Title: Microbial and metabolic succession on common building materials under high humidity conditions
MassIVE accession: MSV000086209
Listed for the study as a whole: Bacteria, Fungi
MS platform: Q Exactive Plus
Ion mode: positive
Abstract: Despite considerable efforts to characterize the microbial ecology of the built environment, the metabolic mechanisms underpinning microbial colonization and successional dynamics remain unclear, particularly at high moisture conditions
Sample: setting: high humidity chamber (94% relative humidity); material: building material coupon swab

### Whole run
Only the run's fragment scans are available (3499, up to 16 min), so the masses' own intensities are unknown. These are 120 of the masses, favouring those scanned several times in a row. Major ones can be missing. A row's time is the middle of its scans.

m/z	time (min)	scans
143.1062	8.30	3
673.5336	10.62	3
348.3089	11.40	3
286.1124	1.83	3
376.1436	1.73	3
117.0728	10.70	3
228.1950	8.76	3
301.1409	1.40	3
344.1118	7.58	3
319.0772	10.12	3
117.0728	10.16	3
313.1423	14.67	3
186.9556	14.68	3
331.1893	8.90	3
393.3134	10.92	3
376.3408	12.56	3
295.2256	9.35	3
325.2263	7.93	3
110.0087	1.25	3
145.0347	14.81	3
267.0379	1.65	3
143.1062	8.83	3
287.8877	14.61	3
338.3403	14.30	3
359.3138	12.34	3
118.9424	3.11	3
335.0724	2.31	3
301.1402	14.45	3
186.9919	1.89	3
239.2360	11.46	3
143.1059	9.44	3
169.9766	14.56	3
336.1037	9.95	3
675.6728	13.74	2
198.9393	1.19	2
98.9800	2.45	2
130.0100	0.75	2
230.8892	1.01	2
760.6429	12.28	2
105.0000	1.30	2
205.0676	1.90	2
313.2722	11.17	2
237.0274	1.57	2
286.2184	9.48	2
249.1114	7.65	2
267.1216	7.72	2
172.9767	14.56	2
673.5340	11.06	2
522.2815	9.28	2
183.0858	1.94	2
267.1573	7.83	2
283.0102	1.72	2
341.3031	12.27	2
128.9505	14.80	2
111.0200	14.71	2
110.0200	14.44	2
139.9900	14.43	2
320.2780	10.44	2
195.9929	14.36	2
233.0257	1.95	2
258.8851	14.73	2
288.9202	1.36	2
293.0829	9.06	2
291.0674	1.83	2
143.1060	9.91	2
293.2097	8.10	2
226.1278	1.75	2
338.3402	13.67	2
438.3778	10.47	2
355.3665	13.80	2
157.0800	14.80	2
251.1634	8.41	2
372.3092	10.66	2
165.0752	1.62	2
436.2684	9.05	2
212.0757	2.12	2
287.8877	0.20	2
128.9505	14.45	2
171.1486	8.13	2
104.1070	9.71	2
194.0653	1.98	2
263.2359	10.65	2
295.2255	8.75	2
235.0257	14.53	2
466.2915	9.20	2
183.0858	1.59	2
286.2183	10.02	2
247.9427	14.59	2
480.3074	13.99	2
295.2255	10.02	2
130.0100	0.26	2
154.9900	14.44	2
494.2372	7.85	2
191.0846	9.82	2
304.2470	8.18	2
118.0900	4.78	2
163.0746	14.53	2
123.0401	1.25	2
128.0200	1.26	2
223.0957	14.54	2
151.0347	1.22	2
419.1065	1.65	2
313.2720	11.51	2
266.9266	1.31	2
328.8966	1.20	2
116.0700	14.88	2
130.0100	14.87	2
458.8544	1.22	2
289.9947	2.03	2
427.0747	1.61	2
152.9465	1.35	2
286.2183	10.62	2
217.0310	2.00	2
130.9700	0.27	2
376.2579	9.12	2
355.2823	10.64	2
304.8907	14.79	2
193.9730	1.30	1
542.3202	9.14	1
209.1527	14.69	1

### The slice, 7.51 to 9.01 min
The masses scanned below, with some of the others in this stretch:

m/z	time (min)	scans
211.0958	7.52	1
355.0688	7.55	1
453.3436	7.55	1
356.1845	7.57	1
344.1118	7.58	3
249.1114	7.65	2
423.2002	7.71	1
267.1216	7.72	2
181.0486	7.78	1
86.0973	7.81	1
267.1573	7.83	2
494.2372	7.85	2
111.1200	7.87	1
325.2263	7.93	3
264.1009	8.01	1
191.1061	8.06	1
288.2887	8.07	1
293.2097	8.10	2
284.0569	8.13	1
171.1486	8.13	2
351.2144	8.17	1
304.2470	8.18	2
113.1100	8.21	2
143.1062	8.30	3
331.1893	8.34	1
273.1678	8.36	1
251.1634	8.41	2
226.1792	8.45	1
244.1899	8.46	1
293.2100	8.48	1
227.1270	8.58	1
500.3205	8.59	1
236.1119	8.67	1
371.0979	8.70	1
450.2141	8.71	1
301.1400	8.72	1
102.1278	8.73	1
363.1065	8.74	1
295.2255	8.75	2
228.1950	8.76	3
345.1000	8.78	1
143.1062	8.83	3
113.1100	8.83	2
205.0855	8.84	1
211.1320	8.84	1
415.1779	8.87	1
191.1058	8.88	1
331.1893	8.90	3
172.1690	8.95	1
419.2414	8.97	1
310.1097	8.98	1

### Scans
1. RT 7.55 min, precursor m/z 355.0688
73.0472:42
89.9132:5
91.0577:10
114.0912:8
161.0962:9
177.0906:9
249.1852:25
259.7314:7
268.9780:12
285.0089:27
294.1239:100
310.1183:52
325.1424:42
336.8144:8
Reads as siloxane background ion. This scan alone may not settle the call.

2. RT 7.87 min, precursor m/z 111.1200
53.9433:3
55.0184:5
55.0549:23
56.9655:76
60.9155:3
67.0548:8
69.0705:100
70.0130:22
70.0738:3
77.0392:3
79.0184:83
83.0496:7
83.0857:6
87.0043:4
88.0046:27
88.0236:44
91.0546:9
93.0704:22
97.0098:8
No confident match or formula.

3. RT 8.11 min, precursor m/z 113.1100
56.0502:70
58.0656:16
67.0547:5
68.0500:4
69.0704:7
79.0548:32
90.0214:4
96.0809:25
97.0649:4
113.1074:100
Fragments with one fitting formula: 56.0502 C3H6N+.

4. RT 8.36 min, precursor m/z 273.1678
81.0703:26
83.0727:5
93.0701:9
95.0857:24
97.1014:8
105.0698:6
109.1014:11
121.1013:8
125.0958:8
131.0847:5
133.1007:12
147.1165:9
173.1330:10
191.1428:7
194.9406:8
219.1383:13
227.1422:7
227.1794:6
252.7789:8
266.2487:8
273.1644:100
Fragments with one fitting formula: 173.1330 C13H17+, 147.1165 C11H15+, 133.1007 C10H13+, 121.1013 C9H13+, 109.1014 C8H13+, 105.0698 C8H9+, 97.1014 C7H13+, 95.0857 C7H11+, 93.0701 C7H9+, 81.0703 C6H9+. Formula candidates: C14H25O5+ 0.32.

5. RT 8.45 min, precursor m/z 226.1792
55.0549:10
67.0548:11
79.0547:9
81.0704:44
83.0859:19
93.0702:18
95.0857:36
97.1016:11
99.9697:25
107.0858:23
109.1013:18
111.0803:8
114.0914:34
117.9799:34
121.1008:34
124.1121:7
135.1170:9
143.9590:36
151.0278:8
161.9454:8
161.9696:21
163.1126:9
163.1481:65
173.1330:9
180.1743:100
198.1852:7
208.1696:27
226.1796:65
The ion is C13H24NO2+.
Structure candidates, most likely first:
- 13-amino-13-oxotridecanoic acid, NC(=O)CCCCCCCCCCCC(=O)O as [M+H-H2O]+ (in silico) 0.09
- azacyclotetradecane-2,14-dione, O=C1CCCCCCCCCCCC(=O)N1 as [M+H]+ 0.05
- something else 0.86
Peak formulas, by exact mass:
- 55.0549 C4H7+
- 67.0548 C5H7+
- 79.0547 C6H7+
- 81.0704 C6H9+
- 83.0859 C6H11+
- 93.0702 C7H9+
- 95.0857 C7H11+
- 97.1016 C7H13+
- 107.0858 C8H11+
- 109.1013 C8H13+
- 111.0803 C7H11O+
- 114.0914 C6H12NO+
- 121.1008 C9H13+
- 124.1121 C8H14N+
- 135.1170 C10H15+ loss of C3H9NO2
- 163.1126 C11H15O+
- 163.1481 C12H19+ loss of CH5NO2
- 173.1330 C13H17+ loss of 2 H2O + NH3
- 180.1743 C12H22N+ loss of CH2O2
- 198.1852 C12H24NO+ loss of CO
- 208.1696 C13H22NO+ loss of H2O
- 226.1796 C13H24NO2+ (precursor)

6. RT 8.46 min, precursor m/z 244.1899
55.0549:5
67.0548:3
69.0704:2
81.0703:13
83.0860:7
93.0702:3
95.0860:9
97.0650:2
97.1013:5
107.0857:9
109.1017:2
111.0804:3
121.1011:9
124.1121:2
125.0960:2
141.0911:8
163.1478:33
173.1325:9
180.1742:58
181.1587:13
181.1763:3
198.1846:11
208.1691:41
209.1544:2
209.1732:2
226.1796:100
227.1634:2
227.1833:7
Likely formula C13H25NO3 ([M+H]+, ion C13H26NO3+). Class: Fatty Acyls.
Structure candidates for C13H25NO3 [M+H]+, most likely first:
- 13-amino-13-oxotridecanoic acid, NC(=O)CCCCCCCCCCCC(=O)O (in silico) 0.21
- something else 0.79
Peak formulas, by exact mass:
- 55.0549 C4H7+
- 81.0703 C6H9+
- 83.0860 C6H11+
- 95.0860 C7H11+
- 97.1013 C7H13+
- 107.0857 C8H11+
- 121.1011 C9H13+
- 141.0911 C8H13O2+
- 163.1478 C12H19+
- 173.1325 C13H17+
- 180.1742 C12H22N+ loss of CH2O2 + H2O
- 181.1587 C12H21O+ loss of CH5NO2
- 198.1846 C12H24NO+ loss of CH2O2
- 208.1691 C13H22NO+ loss of 2 H2O
- 226.1796 C13H24NO2+ loss of H2O

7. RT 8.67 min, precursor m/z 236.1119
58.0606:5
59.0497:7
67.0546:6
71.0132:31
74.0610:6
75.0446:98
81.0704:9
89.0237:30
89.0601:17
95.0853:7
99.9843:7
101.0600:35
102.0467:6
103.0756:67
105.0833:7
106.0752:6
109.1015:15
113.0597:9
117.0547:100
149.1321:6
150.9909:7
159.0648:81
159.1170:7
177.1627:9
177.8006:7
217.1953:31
Likely formula C9H14O6 ([M+NH4]+, ion C9H18NO6+).
Peak formulas, by exact mass:
- 59.0497 C3H7O+
- 67.0546 C5H7+
- 71.0132 C3H3O2+
- 75.0446 C3H7O2+
- 81.0704 C6H9+
- 89.0237 C3H5O3+
- 89.0601 C4H9O2+
- 95.0853 C7H11+
- 101.0600 C5H9O2+
- 103.0756 C5H11O2+
- 109.1015 C8H13+
- 113.0597 C6H9O2+
- 117.0547 C5H9O3+
- 159.0648 C7H11O4+ loss of C2H7NO2

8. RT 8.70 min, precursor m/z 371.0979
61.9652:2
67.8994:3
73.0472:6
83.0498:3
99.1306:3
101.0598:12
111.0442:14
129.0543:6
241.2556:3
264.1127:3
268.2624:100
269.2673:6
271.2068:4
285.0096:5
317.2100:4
Fragments with one fitting formula: 111.0442 C6H7O2+, 101.0598 C5H9O2+.

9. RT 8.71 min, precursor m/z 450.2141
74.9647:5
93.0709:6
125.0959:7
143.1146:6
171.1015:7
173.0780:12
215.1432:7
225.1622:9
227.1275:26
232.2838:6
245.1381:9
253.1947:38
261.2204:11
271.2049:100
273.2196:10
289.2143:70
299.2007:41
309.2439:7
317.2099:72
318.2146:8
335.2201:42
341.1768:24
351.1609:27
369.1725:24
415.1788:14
Likely formula C20H32O8S ([M+NH4]+, ion C20H36NO8S+).
Peak formulas, by exact mass:
- 93.0709 C7H9+
- 125.0959 C8H13O+
- 171.1015 C9H15O3+
- 215.1432 C15H19O+
- 227.1275 C12H19O4+
- 245.1381 C12H21O5+
- 253.1947 C19H25+
- 261.2204 C18H29O+
- 271.2049 C19H27O+
- 309.2439 C19H33O3+
- 341.1768 C18H29O4S+
- 351.1609 C19H27O4S+
- 369.1725 C19H29O5S+
- 415.1788 C20H31O7S+ loss of H2O + NH3

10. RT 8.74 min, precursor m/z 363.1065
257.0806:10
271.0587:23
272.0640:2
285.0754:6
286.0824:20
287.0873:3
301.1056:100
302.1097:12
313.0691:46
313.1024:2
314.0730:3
Likely formula C18H18O8 ([M+H]+, ion C18H19O8+). Class: Benzene and substituted derivatives.
Structure candidates for C18H18O8 [M+H]+, most likely first:
- COC(=O)c1cc(OC)cc(OC)c1Oc1cc(C)cc(O)c1C(=O)O (in silico) 0.06
- 8'-O-methylasterric acid, COC(=O)c1cc(O)cc(OC)c1Oc1cc(C)cc(OC)c1C(=O)O 0.05
- something else 0.89
Peak formulas, by exact mass:
- 257.0806 C15H13O4+
- 285.0754 C16H13O5+ loss of C2H6O3
- 286.0824 C16H14O5+•
- 301.1056 C17H17O5+ loss of CH2O3
- 313.0691 C17H13O6+

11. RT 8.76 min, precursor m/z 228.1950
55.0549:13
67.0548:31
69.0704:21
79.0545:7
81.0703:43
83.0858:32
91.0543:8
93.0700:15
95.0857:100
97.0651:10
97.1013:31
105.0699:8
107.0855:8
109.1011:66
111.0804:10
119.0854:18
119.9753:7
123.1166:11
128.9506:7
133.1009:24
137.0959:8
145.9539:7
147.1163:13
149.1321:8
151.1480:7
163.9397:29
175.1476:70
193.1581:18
The ion is C13H26NO2+. Class: Fatty Acyls.
Peak formulas, by exact mass:
- 55.0549 C4H7+
- 67.0548 C5H7+
- 69.0704 C5H9+
- 79.0545 C6H7+
- 81.0703 C6H9+
- 83.0858 C6H11+
- 91.0543 C7H7+
- 93.0700 C7H9+
- 95.0857 C7H11+
- 97.0651 C6H9O+
- 97.1013 C7H13+
- 105.0699 C8H9+
- 107.0855 C8H11+
- 109.1011 C8H13+
- 111.0804 C7H11O+
- 119.0854 C9H11+
- 123.1166 C9H15+
- 133.1009 C10H13+
- 147.1163 C11H15+
- 149.1321 C11H17+
- 151.1480 C11H19+ loss of C2H7NO2
- 175.1476 C13H19+ loss of 2 H2O + NH3
- 193.1581 C13H21O+ loss of H2O + NH3

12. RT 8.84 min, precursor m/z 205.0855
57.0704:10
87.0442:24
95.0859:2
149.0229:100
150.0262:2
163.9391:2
The ion is C12H13O3+.
Peak formulas, by exact mass:
- 57.0704 C4H9+
- 87.0442 C4H7O2+
- 149.0229 C8H5O3+ loss of C4H8

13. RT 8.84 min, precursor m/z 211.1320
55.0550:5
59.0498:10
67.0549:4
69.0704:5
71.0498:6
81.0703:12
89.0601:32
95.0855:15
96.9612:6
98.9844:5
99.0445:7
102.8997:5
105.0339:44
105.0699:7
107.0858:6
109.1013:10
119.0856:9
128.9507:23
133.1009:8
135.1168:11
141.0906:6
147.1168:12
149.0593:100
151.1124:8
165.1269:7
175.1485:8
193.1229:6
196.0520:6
The ion is C12H19O3+.
Peak formulas, by exact mass:
- 55.0550 C4H7+
- 59.0498 C3H7O+
- 67.0549 C5H7+
- 69.0704 C5H9+
- 71.0498 C4H7O+
- 81.0703 C6H9+
- 95.0855 C7H11+
- 99.0445 C5H7O2+
- 105.0339 C7H5O+
- 105.0699 C8H9+
- 107.0858 C8H11+
- 109.1013 C8H13+
- 119.0856 C9H11+ loss of C3H8O3
- 133.1009 C10H13+ loss of C2H6O3
- 135.1168 C10H15+ loss of C2H4O3
- 141.0906 C8H13O2+ loss of C4H6O
- 147.1168 C11H15+ loss of CH2O2 + H2O
- 149.0593 C9H9O2+
- 151.1124 C10H15O+ loss of C2H4O2
- 165.1269 C11H17O+ loss of CH2O2
- 193.1229 C12H17O2+ loss of H2O

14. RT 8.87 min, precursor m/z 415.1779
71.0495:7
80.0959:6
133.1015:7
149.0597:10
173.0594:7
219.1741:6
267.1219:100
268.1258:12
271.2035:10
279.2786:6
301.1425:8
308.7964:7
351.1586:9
Fragments with one fitting formula: 133.1015 C10H13+, 71.0495 C4H7O+.

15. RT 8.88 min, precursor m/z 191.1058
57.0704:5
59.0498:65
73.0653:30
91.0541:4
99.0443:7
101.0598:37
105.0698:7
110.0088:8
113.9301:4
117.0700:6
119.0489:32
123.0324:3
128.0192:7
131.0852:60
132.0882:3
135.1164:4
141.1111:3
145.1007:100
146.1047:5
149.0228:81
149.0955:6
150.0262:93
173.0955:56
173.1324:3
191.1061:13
The ion is C12H15O2+.
Peak formulas, by exact mass:
- 57.0704 C4H9+
- 59.0498 C3H7O+
- 73.0653 C4H9O+
- 91.0541 C7H7+
- 99.0443 C5H7O2+ loss of C7H8
- 101.0598 C5H9O2+ loss of C7H6
- 105.0698 C8H9+ loss of C4H6O2
- 117.0700 C9H9+ loss of C3H6O2
- 119.0489 C8H7O+ loss of C4H8O
- 131.0852 C10H11+ loss of C2H4O2
- 145.1007 C11H13+ loss of CH2O2
- 149.0955 C10H13O+ loss of C2H2O
- 173.0955 C12H13O+ loss of H2O
- 191.1061 C12H15O2+ (precursor)

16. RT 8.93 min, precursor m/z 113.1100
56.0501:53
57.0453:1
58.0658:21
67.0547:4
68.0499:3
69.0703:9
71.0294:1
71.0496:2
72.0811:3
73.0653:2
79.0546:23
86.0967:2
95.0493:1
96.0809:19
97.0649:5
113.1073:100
Not annotated.

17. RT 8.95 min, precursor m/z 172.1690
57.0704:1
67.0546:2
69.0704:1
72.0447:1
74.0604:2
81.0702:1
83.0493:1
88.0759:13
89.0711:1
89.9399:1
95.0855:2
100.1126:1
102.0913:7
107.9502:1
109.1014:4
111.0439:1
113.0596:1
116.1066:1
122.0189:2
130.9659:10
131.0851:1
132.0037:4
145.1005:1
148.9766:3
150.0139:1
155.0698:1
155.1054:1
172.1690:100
Likely formula C10H21NO ([M+H]+, ion C10H22NO+).
Structure candidates for C10H21NO [M+H]+, most likely first:
- Decanamide, CCCCCCCCCC(N)=O 0.19
- N,N-Dimethyloctanamide, CCCCCCCC(=O)N(C)C 0.08
- something else 0.73
Peak formulas, by exact mass:
- 57.0704 C4H9+
- 67.0546 C5H7+
- 69.0704 C5H9+
- 72.0447 C3H6NO+
- 74.0604 C3H8NO+ loss of C7H14
- 81.0702 C6H9+
- 83.0493 C5H7O+
- 88.0759 C4H10NO+ loss of C6H12
- 95.0855 C7H11+
- 100.1126 C6H14N+ loss of C4H8O
- 102.0913 C5H12NO+ loss of C5H10
- 109.1014 C8H13+
- 116.1066 C6H14NO+ loss of C4H8
- 172.1690 C10H22NO+ (precursor)

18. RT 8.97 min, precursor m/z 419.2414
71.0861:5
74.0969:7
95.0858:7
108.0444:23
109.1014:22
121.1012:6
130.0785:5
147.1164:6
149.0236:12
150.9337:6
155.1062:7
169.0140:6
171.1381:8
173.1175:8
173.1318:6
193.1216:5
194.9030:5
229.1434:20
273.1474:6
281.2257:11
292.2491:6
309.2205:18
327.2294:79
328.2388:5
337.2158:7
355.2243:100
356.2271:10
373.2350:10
Likely formula C24H34O6 ([M+H]+, ion C24H35O6+).

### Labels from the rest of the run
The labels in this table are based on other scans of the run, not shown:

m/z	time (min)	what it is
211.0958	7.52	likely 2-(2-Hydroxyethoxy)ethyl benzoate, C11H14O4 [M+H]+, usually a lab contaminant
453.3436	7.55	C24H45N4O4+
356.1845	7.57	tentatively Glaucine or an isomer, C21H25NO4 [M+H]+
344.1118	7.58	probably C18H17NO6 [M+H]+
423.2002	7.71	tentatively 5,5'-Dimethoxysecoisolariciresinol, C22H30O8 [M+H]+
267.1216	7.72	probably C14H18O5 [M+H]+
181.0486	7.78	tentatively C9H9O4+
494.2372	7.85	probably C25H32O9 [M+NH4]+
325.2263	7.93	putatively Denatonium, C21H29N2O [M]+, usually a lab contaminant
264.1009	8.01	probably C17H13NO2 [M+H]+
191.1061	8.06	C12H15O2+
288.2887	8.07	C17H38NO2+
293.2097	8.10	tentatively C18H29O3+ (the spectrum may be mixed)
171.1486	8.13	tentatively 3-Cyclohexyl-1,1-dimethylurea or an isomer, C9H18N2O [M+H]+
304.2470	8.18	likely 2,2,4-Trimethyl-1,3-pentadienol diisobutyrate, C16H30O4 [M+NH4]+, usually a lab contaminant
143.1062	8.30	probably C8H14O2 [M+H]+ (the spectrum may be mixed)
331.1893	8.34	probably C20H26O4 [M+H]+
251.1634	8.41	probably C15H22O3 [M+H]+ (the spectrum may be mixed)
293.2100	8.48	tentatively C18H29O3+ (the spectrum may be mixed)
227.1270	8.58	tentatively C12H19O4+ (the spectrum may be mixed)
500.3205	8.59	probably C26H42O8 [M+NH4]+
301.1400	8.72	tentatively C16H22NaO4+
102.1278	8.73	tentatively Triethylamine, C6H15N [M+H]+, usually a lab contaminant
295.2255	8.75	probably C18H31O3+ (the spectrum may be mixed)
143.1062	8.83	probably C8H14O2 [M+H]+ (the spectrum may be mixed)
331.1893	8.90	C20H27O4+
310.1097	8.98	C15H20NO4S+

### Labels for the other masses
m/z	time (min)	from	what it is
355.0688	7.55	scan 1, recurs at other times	probably a siloxane background ion (perhaps background, or a peak's tail)
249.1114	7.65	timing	probably [M+H-H2O]+ of the molecule that gives 267.1216 (C14H18O5)
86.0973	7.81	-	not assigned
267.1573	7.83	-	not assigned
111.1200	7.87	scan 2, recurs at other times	not assigned (perhaps background, or a peak's tail)
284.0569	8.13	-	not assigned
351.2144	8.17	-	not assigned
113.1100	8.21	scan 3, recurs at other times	not assigned (perhaps background, or a peak's tail)
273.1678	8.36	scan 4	not assigned
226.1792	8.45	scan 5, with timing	probably [M+H-H2O]+ of the molecule that gives 244.1899 (C13H25NO3)
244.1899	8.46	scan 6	probably C13H25NO3 [M+H]+
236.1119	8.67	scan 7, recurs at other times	probably C9H14O6 [M+NH4]+ (perhaps background, or a peak's tail)
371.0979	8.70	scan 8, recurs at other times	not assigned (perhaps background, or a peak's tail)
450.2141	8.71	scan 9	probably C20H32O8S [M+NH4]+
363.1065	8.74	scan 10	probably C18H18O8 [M+H]+
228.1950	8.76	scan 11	C13H26NO2+
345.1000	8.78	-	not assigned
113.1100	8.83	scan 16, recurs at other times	not assigned (perhaps background, or a peak's tail)
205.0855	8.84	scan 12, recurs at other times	C12H13O3+ (perhaps background, or a peak's tail)
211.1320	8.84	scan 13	C12H19O3+
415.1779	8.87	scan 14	not assigned
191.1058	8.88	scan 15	C12H15O2+
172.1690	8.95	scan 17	probably C10H21NO [M+H]+
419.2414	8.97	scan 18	probably C24H34O6 [M+H]+

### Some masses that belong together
- At 7.72 min, 2 masses probably come from one molecule, C14H18O5: 267.1216 [M+H]+ and 249.1114 [M+H-H2O]+.
- At 8.46 min, 2 masses probably come from one molecule, C13H25NO3: 244.1899 [M+H]+ and 226.1792 [M+H-H2O]+.